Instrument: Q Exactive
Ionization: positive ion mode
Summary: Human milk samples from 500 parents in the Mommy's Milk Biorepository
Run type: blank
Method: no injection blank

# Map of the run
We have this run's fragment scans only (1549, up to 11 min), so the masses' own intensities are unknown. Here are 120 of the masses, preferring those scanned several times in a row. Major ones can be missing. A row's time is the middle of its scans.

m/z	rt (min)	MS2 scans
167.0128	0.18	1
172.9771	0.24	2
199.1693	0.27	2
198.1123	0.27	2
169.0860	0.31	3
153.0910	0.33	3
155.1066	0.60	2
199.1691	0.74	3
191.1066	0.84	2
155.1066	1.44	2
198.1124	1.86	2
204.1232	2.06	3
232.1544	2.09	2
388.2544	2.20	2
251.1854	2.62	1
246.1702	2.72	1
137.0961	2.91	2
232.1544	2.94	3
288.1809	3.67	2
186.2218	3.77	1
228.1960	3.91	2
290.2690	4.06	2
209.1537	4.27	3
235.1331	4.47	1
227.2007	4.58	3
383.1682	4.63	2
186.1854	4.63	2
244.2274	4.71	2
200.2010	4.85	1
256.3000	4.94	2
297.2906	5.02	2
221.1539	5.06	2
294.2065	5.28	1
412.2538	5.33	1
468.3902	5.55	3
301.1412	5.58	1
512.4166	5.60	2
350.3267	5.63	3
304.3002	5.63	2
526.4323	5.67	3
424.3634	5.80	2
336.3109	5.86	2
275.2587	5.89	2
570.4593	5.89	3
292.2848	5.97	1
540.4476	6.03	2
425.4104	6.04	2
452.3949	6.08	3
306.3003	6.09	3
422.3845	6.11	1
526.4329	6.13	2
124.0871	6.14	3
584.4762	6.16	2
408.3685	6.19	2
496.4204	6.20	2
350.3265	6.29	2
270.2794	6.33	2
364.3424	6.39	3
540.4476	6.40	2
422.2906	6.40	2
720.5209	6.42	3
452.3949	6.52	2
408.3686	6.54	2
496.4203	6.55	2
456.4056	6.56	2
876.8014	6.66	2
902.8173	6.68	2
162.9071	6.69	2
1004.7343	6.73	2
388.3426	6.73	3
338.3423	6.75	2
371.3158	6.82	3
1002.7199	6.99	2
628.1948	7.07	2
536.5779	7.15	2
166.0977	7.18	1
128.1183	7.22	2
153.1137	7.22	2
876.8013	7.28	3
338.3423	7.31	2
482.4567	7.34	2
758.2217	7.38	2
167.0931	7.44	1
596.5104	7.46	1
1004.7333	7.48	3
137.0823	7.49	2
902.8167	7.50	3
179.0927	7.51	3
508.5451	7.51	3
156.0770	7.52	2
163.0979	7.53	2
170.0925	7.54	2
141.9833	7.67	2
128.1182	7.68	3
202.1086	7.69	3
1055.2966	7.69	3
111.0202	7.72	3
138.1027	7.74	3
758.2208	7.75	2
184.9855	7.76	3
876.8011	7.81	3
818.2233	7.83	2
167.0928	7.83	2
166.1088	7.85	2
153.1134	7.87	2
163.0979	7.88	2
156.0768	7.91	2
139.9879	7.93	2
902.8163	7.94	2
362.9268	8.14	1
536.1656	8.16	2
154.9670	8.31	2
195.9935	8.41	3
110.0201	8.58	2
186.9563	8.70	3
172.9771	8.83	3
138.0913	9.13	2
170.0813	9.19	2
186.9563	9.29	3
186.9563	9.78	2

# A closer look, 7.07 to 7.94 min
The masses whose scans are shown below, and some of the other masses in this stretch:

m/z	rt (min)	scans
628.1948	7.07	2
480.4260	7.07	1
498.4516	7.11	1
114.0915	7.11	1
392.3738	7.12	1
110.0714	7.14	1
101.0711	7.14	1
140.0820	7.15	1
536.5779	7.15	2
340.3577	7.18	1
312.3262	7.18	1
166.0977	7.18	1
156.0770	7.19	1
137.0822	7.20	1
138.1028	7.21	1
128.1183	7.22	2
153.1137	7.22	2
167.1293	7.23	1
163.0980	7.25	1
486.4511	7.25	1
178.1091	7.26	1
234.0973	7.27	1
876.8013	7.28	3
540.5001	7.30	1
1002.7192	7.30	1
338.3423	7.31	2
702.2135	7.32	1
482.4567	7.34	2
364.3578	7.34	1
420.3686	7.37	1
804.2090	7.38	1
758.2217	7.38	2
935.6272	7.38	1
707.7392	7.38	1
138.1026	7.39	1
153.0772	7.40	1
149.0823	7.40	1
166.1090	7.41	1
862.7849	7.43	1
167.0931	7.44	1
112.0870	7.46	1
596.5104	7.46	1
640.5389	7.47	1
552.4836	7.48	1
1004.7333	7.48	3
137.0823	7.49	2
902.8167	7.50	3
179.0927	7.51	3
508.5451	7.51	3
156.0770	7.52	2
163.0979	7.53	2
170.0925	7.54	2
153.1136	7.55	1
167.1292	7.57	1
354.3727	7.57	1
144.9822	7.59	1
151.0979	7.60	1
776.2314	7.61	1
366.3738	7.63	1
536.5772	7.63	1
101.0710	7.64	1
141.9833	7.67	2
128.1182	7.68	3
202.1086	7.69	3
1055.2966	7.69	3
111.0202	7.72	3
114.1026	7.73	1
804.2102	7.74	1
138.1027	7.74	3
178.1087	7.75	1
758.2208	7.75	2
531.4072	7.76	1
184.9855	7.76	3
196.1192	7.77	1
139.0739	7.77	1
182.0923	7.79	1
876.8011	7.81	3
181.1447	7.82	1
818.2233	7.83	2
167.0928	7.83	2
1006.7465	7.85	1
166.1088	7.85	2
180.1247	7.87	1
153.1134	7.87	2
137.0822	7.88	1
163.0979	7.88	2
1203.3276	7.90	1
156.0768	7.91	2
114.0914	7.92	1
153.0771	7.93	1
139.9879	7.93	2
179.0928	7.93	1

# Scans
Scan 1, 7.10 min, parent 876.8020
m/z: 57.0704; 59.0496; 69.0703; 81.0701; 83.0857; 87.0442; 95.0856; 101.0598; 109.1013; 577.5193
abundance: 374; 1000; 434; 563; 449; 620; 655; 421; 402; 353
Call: [M+NH4]+ of TG 52:2, C55H102O6 (rule-based lipid annotation).
Fragment ions:
- 57.0704 C4H9+
- 59.0496 C3H7O+
- 69.0703 C5H9+
- 81.0701 C6H9+
- 83.0857 C6H11+
- 87.0442 C4H7O2+
- 95.0856 C7H11+
- 101.0598 C5H9O2+
- 109.1013 C8H13+
- 577.5193 C37H69O4+

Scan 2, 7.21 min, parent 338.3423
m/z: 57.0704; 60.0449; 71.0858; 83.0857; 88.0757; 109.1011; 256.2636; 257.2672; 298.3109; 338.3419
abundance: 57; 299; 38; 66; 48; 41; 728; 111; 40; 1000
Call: Ion C22H44NO+, likely [M+H]+ of C22H43NO; structure open. (p = 0.90).
Candidates for C22H43NO [M+H]+, with the chance of each:
- 26% N-cyclohexylhexadecanamide, CCCCCCCCCCCCCCCC(=O)NC1CCCCC1
- 74% something else
Fragment ions:
- 57.0704 C4H9+
- 60.0449 C2H6NO+
- 71.0858 C5H11+
- 83.0857 C6H11+
- 88.0757 C4H10NO+
- 109.1011 C8H13+
- 256.2636 C16H34NO+ loss of C6H10
- 298.3109 C19H40NO+ loss of C3H4
- 338.3419 precursor

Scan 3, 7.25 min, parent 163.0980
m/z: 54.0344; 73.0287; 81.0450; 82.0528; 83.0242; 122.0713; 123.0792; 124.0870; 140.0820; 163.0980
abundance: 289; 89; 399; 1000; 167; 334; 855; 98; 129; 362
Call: Composition C8H11N4+; not identified further. (p = 1.00).
Fragment ions:
- 54.0344 C3H4N+
- 81.0450 C4H5N2+ loss of C4H6N2
- 122.0713 C6H8N3+ loss of C2H3N
- 123.0792 C6H9N3+•
- 124.0870 C6H10N3+ loss of C2HN
- 163.0980 precursor

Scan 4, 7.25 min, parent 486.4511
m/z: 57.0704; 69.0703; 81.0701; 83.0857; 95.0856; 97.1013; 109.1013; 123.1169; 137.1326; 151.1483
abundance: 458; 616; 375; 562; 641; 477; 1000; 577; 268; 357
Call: Candidate ion formulas, none certain: C29H60NO4+ 0.55. Assuming C29H60NO4+: fragment formulas: 151.1483 C11H19+, 137.1326 C10H17+, 123.1169 C9H15+, 109.1013 C8H13+, 97.1013 C7H13+, 95.0856 C7H11+, 83.0857 C6H11+, 81.0701 C6H9+, 69.0703 C5H9+, 57.0704 C4H9+.

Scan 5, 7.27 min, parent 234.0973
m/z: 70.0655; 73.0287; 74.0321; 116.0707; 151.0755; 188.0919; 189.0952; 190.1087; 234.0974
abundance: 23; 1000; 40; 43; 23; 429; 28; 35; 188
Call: Composition C9H16NO6+; not identified further. (p = 0.99). Likely class: Carboxylic acids and derivatives.
Candidates for C9H15NO6 [M+H]+, with the chance of each:
- 42% 2-[bis(2-formyloxyethyl)amino]ethyl formate, O=COCCN(CCOC=O)CCOC=O
- 5% 3-[bis(2-formyloxyethyl)amino]propanoic acid, O=COCCN(CCOC=O)CCC(=O)O
- 4% 3-[bis(2-carboxyethyl)amino]propanoic acid, O=C(O)CCN(CCC(=O)O)CCC(=O)O
- 49% something else
Fragment ions:
- 73.0287 C3H5O2+
- 116.0707 C5H10NO2+
- 188.0919 C8H14NO4+ loss of CH2O2
- 234.0974 precursor

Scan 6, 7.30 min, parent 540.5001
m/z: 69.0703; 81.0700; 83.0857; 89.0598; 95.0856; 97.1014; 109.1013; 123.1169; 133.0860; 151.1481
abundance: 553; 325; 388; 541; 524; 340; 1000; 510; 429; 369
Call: Fragments with one fitting formula: 151.1481 C11H19+, 133.0860 C6H13O3+, 123.1169 C9H15+, 109.1013 C8H13+, 97.1014 C7H13+, 95.0856 C7H11+, 89.0598 C4H9O2+, 83.0857 C6H11+, 81.0700 C6H9+, 69.0703 C5H9+. Possible markers: 133.0860 (polyethylene glycol unit), 89.0598 (polyethylene glycol unit).

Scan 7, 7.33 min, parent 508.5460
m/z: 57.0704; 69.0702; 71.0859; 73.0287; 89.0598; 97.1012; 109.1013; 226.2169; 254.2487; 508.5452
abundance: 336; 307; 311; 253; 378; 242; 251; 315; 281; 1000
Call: Fragments with one fitting formula: 109.1013 C8H13+, 97.1012 C7H13+, 89.0598 C4H9O2+, 73.0287 C3H5O2+, 71.0859 C5H11+, 69.0702 C5H9+, 57.0704 C4H9+. Possible markers: 89.0598 (polyethylene glycol unit).

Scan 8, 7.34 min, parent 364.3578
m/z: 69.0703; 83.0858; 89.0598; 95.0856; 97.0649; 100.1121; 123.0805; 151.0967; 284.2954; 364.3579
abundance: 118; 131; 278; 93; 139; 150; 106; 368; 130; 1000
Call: Tentative composition C24H46NO+. This spectrum alone may not be enough to confirm it. (p = 0.83).
Fragment ions:
- 69.0703 C5H9+
- 83.0858 C6H11+
- 95.0856 C7H11+
- 97.0649 C6H9O+
- 100.1121 C6H14N+
- 123.0805 C8H11O+
- 284.2954 C18H38NO+ loss of C6H8
- 364.3579 precursor

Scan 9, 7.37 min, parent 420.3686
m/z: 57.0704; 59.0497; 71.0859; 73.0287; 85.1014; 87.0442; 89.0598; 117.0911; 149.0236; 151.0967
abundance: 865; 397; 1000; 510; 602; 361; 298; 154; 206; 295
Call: Ion C23H50NO5+, likely [M+NH4]+ of C23H46O5; structure open. (p = 0.94).
Fragment ions:
- 57.0704 C4H9+
- 59.0497 C3H7O+
- 71.0859 C5H11+
- 73.0287 C3H5O2+
- 85.1014 C6H13+
- 87.0442 C4H7O2+
- 117.0911 C6H13O2+
- 151.0967 C6H15O4+

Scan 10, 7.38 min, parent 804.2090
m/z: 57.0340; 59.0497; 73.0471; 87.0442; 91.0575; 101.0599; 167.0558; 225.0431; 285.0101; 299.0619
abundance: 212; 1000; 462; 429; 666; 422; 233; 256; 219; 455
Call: Fragments with one fitting formula: 101.0599 C5H9O2+, 87.0442 C4H7O2+, 59.0497 C3H7O+, 57.0340 C3H5O+.

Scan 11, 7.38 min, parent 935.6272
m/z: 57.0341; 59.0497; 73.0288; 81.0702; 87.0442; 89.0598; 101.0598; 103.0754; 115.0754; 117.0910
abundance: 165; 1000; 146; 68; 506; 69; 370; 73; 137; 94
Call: Fragments with one fitting formula: 117.0910 C6H13O2+, 115.0754 C6H11O2+, 103.0754 C5H11O2+, 101.0598 C5H9O2+, 89.0598 C4H9O2+, 87.0442 C4H7O2+, 81.0702 C6H9+, 73.0288 C3H5O2+, 59.0497 C3H7O+, 57.0341 C3H5O+.

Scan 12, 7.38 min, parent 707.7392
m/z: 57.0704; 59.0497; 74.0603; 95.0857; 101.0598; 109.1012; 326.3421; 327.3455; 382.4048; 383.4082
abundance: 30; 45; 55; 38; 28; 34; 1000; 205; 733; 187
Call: Candidate ion formulas, none certain: C46H95N2O2+ 0.41. Fragments with one fitting formula: 74.0603 C3H8NO+.

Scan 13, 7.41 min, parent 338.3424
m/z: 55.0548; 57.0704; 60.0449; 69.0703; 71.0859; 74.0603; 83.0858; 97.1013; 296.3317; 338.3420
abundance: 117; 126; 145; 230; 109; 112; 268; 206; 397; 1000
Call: Ion C22H44NO+, likely [M+H]+ of C22H43NO; structure open. (p = 0.72).
Fragment ions:
- 55.0548 C4H7+
- 57.0704 C4H9+
- 60.0449 C2H6NO+
- 69.0703 C5H9+
- 71.0859 C5H11+
- 74.0603 C3H8NO+
- 83.0858 C6H11+
- 97.1013 C7H13+
- 296.3317 C20H42N+ loss of C2H2O
- 338.3420 precursor

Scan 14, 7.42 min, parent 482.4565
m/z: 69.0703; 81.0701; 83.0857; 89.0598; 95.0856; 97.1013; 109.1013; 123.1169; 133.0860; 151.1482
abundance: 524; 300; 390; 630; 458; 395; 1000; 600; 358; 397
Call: Tentative composition C30H60NO3+. (p = 0.75).
Fragment ions:
- 69.0703 C5H9+
- 81.0701 C6H9+
- 83.0857 C6H11+
- 95.0856 C7H11+
- 97.1013 C7H13+
- 109.1013 C8H13+
- 123.1169 C9H15+
- 151.1482 C11H19+

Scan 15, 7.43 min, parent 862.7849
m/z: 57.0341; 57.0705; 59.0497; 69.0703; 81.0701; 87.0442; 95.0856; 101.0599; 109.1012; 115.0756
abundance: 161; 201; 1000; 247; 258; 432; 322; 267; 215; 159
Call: Tentative composition C54H104NO6+.
Fragment ions:
- 57.0341 C3H5O+
- 57.0705 C4H9+
- 59.0497 C3H7O+
- 69.0703 C5H9+
- 81.0701 C6H9+
- 87.0442 C4H7O2+
- 95.0856 C7H11+
- 101.0599 C5H9O2+
- 109.1012 C8H13+
- 115.0756 C6H11O2+

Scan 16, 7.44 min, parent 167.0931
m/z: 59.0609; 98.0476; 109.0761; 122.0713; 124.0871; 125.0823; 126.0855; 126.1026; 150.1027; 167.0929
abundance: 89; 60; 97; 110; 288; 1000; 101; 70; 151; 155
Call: Ion C7H11N4O+, likely [M+H]+ of C7H10N4O; structure open. (p = 0.92). Likely class: Organonitrogen compounds.
Candidates for C7H10N4O [M+H]+, with the chance of each:
- 6% CC(=O)Nc1nc(C)nc(C)n1 (in silico)
- 5% CC(=O)Nc1nnc(C)c(C)n1 (in silico)
- 4% N-[6-(methylamino)pyrimidin-4-yl]acetamide, CNc1cc(NC(C)=O)ncn1
- 85% something else
Fragment ions:
- 59.0609 C2H7N2+
- 109.0761 C6H9N2+ loss of CH2N2O
- 122.0713 C6H8N3+ loss of CH3NO
- 124.0871 C6H10N3+ loss of HNCO
- 125.0823 C5H9N4+ loss of C2H2O
- 167.0929 precursor

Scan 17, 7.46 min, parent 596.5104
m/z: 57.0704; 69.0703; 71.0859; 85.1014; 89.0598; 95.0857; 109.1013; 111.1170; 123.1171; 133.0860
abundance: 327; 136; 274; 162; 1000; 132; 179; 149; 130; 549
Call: Ion C32H70NO8+, likely [M+NH4]+ of C32H66O8; structure open. (p = 0.82). Likely class: Organooxygen compounds.
Candidates for C32H66O8 [M+NH4]+, with the chance of each:
- 49% CCCCCCCCCCCCCCCCCCOCCOCCOCCOCCOCCOCCOCCO
- 51% something else
Fragment ions:
- 57.0704 C4H9+
- 69.0703 C5H9+
- 71.0859 C5H11+
- 85.1014 C6H13+
- 95.0857 C7H11+
- 109.1013 C8H13+
- 111.1170 C8H15+
- 123.1171 C9H15+

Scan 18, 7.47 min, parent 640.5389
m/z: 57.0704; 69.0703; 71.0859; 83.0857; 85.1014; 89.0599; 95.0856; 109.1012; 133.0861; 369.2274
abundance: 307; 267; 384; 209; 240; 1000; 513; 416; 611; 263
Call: Tentative composition C34H74NO9+. This scan alone may not settle the call. (p = 0.66).
Candidates for C34H70O9 [M+NH4]+, with the chance of each:
- 38% CCCCCCCCCCCCCCCCCCOCCOCCOCCOCCOCCOCCOCCOCCO
- 62% something else
Fragment ions:
- 57.0704 C4H9+
- 69.0703 C5H9+
- 71.0859 C5H11+
- 83.0857 C6H11+
- 85.1014 C6H13+
- 95.0856 C7H11+
- 109.1012 C8H13+

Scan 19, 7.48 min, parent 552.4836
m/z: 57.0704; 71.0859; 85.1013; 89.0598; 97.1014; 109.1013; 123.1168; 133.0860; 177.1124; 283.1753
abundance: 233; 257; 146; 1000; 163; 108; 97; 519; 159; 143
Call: Tentatively CCCCCCCCCCCCCCCCCCOCCOCCOCCOCCOCCOCCO or a related isomer (C30H62O7, [M+NH4]+). (p = 0.64). Likely class: Organooxygen compounds.
Fragment ions:
- 57.0704 C4H9+
- 71.0859 C5H11+
- 85.1013 C6H13+
- 97.1014 C7H13+
- 109.1013 C8H13+
- 123.1168 C9H15+
- 283.1753 C12H27O7+

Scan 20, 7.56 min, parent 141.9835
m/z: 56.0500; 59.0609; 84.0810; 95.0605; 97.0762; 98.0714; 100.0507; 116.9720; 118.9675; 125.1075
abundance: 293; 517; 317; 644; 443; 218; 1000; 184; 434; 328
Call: No confident match or formula.

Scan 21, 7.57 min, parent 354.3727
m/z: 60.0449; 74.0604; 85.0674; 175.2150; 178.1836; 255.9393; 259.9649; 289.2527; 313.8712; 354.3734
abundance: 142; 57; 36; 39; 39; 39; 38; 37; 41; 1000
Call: Tentative composition C23H48NO+. This scan alone may not settle the call.

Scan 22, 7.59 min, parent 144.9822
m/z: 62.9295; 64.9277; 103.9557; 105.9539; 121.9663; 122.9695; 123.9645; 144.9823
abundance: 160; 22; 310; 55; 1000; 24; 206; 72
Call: Reads as inorganic or metal-containing ion. (p = 0.80)

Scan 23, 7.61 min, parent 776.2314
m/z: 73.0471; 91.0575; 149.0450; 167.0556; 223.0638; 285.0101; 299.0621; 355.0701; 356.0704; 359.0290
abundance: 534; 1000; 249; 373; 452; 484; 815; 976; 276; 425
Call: Fragments with one fitting formula: 149.0450 C5H9O5+.

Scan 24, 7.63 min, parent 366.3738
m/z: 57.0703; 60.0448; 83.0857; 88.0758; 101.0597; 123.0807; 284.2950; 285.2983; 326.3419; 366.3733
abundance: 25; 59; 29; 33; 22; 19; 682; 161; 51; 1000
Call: Likely N-cyclohexyloctadecanamide, CCCCCCCCCCCCCCCCCC(=O)NC1CCCCC1 or a close isomer (C24H47NO, [M+H]+). (p = 0.76).
Fragment ions:
- 60.0448 C2H6NO+
- 83.0857 C6H11+
- 88.0758 C4H10NO+
- 284.2950 C18H38NO+ loss of C6H10
- 326.3419 C21H44NO+ loss of C3H4
- 366.3733 precursor

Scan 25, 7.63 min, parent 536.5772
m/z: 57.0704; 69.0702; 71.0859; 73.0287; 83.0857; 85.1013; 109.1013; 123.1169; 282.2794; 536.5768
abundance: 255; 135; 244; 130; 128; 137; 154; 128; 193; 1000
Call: Tentative composition C36H74NO+. This scan alone may not settle the call. (p = 0.78).
Candidates for C36H73NO [M+H]+, with the chance of each:
- 11% N-octadecyloctadecanamide, CCCCCCCCCCCCCCCCCCNC(=O)CCCCCCCCCCCCCCCCC
- 89% something else
Fragment ions:
- 57.0704 C4H9+
- 69.0702 C5H9+
- 71.0859 C5H11+
- 83.0857 C6H11+
- 85.1013 C6H13+
- 109.1013 C8H13+
- 123.1169 C9H15+
- 282.2794 C18H36NO+
- 536.5768 precursor

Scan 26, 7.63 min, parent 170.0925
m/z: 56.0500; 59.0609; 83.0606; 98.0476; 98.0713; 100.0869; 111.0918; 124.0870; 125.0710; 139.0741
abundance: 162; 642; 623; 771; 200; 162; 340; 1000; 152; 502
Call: Ion C7H12N3O2+, likely [M+H]+ of C7H11N3O2; structure open. (p = 0.76).
Fragment ions:
- 56.0500 C3H6N+
- 59.0609 C2H7N2+
- 83.0606 C4H7N2+ loss of C3H5NO2
- 98.0713 C4H8N3+ loss of C3H4O2
- 100.0869 C4H10N3+ loss of C3H2O2
- 111.0918 C6H11N2+ loss of CHNO2
- 124.0870 C6H10N3+ loss of CH2O2
- 125.0710 C6H9N2O+ loss of CH3NO
- 139.0741 C6H9N3O+•

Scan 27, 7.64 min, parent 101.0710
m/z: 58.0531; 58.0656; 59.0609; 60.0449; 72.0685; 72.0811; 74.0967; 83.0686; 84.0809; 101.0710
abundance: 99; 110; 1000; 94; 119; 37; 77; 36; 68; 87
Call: Ion C4H9N2O+, likely [M+H]+ of C4H8N2O; structure open. (p = 0.82).
Fragment ions:
- 58.0656 C3H8N+ loss of HNCO
- 59.0609 C2H7N2+ loss of C2H2O
- 60.0449 C2H6NO+ loss of C2H3N
- 101.0710 precursor

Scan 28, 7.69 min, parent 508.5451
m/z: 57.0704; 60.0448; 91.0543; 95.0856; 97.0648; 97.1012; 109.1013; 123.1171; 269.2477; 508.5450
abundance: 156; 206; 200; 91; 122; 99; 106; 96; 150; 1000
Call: Tentative composition C34H70NO+. (p = 0.56).
Candidates for C34H69NO [M+H]+, with the chance of each:
- 7% 17-nitrosotetratriacontane, CCCCCCCCCCCCCCCCCC(CCCCCCCCCCCCCCCC)N=O
- 4% 16-nitrosotetratriacontane, CCCCCCCCCCCCCCCCCCC(CCCCCCCCCCCCCCC)N=O
- 89% something else
Fragment ions:
- 57.0704 C4H9+
- 60.0448 C2H6NO+
- 95.0856 C7H11+
- 97.0648 C6H9O+
- 97.1012 C7H13+
- 109.1013 C8H13+
- 123.1171 C9H15+
- 508.5450 precursor

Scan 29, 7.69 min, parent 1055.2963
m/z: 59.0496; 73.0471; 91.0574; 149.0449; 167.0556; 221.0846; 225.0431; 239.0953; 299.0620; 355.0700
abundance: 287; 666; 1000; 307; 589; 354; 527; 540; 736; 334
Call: Fragments with one fitting formula: 149.0449 C5H9O5+, 59.0496 C3H7O+.

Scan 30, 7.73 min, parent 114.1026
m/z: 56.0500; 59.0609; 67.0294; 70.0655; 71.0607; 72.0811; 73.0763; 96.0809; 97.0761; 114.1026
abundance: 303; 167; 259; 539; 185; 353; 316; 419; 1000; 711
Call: Composition C5H12N3+; not identified further. (p = 1.00).
Fragment ions:
- 56.0500 C3H6N+ loss of C2H6N2
- 59.0609 C2H7N2+ loss of C3H5N
- 70.0655 C4H8N+ loss of CH4N2
- 71.0607 C3H7N2+ loss of C2H5N
- 72.0811 C4H10N+ loss of CH2N2
- 73.0763 C3H9N2+ loss of C2H3N
- 97.0761 C5H9N2+ loss of NH3
- 114.1026 precursor

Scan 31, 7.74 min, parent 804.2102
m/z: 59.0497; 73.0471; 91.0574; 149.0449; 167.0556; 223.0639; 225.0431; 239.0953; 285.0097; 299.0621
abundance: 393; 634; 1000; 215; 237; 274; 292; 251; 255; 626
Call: Fragments with one fitting formula: 149.0449 C5H9O5+, 59.0497 C3H7O+.

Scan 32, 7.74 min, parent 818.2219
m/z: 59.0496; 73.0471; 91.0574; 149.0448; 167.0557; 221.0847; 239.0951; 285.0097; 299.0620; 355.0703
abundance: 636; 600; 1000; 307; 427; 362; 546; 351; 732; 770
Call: Fragments with one fitting formula: 149.0448 C5H9O5+, 59.0496 C3H7O+.

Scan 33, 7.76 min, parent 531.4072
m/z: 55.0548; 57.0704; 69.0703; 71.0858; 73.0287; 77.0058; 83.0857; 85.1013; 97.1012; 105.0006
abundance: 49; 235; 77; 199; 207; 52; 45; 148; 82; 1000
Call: Likely CCCCCCCCCCCCOC(=O)CCSCCC(=O)OCCCCCCC(O)CCCCC or a close isomer (C30H58O5S, [M+H]+). (p = 0.86). Likely class: Carboxylic acids and derivatives.
Fragment ions:
- 55.0548 C4H7+
- 57.0704 C4H9+
- 69.0703 C5H9+
- 71.0858 C5H11+
- 73.0287 C3H5O2+
- 77.0058 C2H5OS+
- 83.0857 C6H11+
- 85.1013 C6H13+
- 97.1012 C7H13+
- 105.0006 C3H5O2S+

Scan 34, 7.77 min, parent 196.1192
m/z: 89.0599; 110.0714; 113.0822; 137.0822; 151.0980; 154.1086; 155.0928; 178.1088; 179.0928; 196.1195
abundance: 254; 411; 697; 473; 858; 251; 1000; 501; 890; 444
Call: Composition C8H14N5O+; not identified further. (p = 0.98).
Fragment ions:
- 110.0714 C5H8N3+ loss of C3H6N2O
- 113.0822 C4H9N4+ loss of C4H5NO
- 137.0822 C6H9N4+ loss of C2H5NO
- 151.0980 C7H11N4+ loss of CH3NO
- 154.1086 C6H12N5+ loss of C2H2O
- 155.0928 C6H11N4O+ loss of C2H3N
- 178.1088 C8H12N5+ loss of H2O
- 179.0928 C8H11N4O+ loss of NH3
- 196.1195 precursor

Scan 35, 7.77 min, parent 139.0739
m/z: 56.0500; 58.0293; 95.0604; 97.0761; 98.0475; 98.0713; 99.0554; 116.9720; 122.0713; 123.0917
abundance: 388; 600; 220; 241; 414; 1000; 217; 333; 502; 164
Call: Fragments with one fitting formula: 122.0713 C6H8N3+, 99.0554 C4H7N2O+, 98.0713 C4H8N3+, 97.0761 C5H9N2+, 95.0604 C5H7N2+.

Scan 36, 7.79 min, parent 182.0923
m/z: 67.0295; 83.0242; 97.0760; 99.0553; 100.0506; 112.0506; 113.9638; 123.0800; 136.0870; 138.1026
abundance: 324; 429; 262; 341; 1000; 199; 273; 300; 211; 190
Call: Tentative composition C8H12N3O2+. (p = 0.56).
Fragment ions:
- 67.0295 C3H3N2+
- 83.0242 C3H3N2O+ loss of C5H9NO
- 97.0760 C5H9N2+ loss of C3H3NO2
- 99.0553 C4H7N2O+ loss of C4H5NO
- 100.0506 C3H6N3O+ loss of C5H6O
- 112.0506 C4H6N3O+ loss of C4H6O
- 136.0870 C7H10N3+ loss of CH2O2
- 138.1026 C7H12N3+ loss of CO2

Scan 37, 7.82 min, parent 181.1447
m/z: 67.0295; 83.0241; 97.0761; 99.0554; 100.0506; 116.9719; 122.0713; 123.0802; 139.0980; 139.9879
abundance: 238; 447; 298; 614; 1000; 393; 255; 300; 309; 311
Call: Tentative composition C9H17N4+. This spectrum alone may not be enough to confirm it. (p = 0.83).
Fragment ions:
- 67.0295 C3H3N2+
- 97.0761 C5H9N2+ loss of C4H8N2
- 122.0713 C6H8N3+ loss of C3H9N
- 123.0802 C6H9N3+•
- 139.0980 C6H11N4+ loss of C3H6

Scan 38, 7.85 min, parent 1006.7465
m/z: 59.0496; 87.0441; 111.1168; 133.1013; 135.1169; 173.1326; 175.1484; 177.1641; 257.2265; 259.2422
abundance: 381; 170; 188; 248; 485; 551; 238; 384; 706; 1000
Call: Fragments with one fitting formula: 173.1326 C13H17+, 135.1169 C10H15+, 133.1013 C10H13+, 111.1168 C8H15+, 87.0441 C4H7O2+, 59.0496 C3H7O+.

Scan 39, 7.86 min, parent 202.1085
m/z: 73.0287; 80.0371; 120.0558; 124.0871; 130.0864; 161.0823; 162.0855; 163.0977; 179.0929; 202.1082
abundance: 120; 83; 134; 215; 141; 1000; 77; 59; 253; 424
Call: Tentative composition C10H12N5+. (p = 0.69).
Fragment ions:
- 120.0558 C6H6N3+ loss of C4H6N2
- 124.0871 C6H10N3+ loss of C4H2N2
- 161.0823 C8H9N4+ loss of C2H3N
- 163.0977 C8H11N4+ loss of C2HN
- 202.1082 precursor

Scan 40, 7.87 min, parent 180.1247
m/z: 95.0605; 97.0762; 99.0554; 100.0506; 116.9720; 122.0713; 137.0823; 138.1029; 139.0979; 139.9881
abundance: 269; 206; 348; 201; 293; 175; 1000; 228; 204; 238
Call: Tentative composition C8H14N5+. (p = 0.58).
Fragment ions:
- 95.0605 C5H7N2+ loss of C3H7N3
- 97.0762 C5H9N2+ loss of C3H5N3
- 122.0713 C6H8N3+ loss of C2H6N2
- 137.0823 C6H9N4+ loss of C2H5N
- 138.1029 C7H12N3+ loss of CH2N2
- 139.0979 C6H11N4+ loss of C2H3N

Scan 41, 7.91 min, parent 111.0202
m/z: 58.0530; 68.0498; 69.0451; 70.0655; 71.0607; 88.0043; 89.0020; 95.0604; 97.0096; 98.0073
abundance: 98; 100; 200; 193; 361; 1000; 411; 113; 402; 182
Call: Unassigned.

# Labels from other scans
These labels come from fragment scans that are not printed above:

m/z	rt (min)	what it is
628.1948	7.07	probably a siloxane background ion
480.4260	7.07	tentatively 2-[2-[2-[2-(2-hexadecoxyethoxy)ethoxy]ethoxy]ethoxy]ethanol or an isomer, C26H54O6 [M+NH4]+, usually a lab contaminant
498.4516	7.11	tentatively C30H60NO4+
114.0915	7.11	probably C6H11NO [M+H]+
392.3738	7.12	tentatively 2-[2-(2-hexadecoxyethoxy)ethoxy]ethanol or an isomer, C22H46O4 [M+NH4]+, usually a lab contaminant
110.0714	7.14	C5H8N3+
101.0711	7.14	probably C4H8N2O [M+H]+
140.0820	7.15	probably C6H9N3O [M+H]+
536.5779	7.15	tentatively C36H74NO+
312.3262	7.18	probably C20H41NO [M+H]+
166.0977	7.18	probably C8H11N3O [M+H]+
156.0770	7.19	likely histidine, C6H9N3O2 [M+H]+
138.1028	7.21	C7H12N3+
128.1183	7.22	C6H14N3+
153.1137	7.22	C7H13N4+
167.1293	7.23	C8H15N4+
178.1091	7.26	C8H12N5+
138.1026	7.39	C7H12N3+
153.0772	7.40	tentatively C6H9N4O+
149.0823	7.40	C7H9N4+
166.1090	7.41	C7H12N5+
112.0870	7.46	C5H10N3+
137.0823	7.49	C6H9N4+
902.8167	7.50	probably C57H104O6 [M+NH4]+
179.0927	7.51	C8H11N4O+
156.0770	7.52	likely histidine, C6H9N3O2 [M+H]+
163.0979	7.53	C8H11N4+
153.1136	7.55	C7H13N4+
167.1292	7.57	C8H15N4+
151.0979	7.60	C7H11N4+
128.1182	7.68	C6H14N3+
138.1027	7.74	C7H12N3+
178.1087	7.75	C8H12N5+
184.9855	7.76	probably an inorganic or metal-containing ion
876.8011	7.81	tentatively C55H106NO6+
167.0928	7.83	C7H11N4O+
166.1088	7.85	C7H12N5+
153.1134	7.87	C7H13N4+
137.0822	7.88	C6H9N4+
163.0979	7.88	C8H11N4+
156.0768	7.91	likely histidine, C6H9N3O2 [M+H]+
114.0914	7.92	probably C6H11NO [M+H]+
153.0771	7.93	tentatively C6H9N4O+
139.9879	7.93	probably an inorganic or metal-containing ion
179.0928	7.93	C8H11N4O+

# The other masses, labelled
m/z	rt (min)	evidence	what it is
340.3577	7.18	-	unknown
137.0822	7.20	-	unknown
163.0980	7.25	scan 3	C8H11N4+
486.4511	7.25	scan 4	unknown
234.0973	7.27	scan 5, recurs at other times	C9H16NO6+ (perhaps background, or a peak's tail)
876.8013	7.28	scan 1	TG 52:2, C55H102O6 [M+NH4]+
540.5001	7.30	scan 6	unknown
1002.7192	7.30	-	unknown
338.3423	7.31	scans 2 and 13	probably C22H43NO [M+H]+
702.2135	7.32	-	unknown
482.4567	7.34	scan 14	tentatively C30H60NO3+
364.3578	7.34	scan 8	tentatively C24H46NO+
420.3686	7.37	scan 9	probably C23H46O5 [M+NH4]+
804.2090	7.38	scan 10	unknown
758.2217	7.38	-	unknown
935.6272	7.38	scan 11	unknown
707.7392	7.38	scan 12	unknown
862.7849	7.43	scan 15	tentatively C54H104NO6+
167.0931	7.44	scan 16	probably C7H10N4O [M+H]+
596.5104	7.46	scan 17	probably C32H66O8 [M+NH4]+
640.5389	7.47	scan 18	tentatively C34H74NO9+
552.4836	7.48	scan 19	tentatively CCCCCCCCCCCCCCCCCCOCCOCCOCCOCCOCCOCCO or an isomer, C30H62O7 [M+NH4]+, usually a lab contaminant
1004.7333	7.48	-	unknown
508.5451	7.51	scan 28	tentatively C34H70NO+
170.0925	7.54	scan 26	probably C7H11N3O2 [M+H]+
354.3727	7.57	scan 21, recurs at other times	tentatively C23H48NO+ (perhaps background, or a peak's tail)
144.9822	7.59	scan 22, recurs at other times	probably an inorganic or metal-containing ion (perhaps background, or a peak's tail)
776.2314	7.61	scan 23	unknown
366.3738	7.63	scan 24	likely N-cyclohexyloctadecanamide or an isomer, C24H47NO [M+H]+, usually a lab contaminant
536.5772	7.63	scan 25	tentatively C36H74NO+
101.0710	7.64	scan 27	probably C4H8N2O [M+H]+
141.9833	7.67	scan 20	unknown
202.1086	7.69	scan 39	tentatively C10H12N5+
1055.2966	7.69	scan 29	unknown
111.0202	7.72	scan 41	unknown
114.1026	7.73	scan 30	C5H12N3+
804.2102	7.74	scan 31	unknown
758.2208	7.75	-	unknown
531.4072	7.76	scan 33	likely CCCCCCCCCCCCOC(=O)CCSCCC(=O)OCCCCCCC(O)CCCCC or an isomer, C30H58O5S [M+H]+, usually a lab contaminant
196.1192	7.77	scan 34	C8H14N5O+
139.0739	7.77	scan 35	unknown
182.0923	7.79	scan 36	tentatively C8H12N3O2+
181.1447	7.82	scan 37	tentatively C9H17N4+
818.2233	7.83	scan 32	unknown
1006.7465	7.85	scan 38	unknown
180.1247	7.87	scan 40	tentatively C8H14N5+
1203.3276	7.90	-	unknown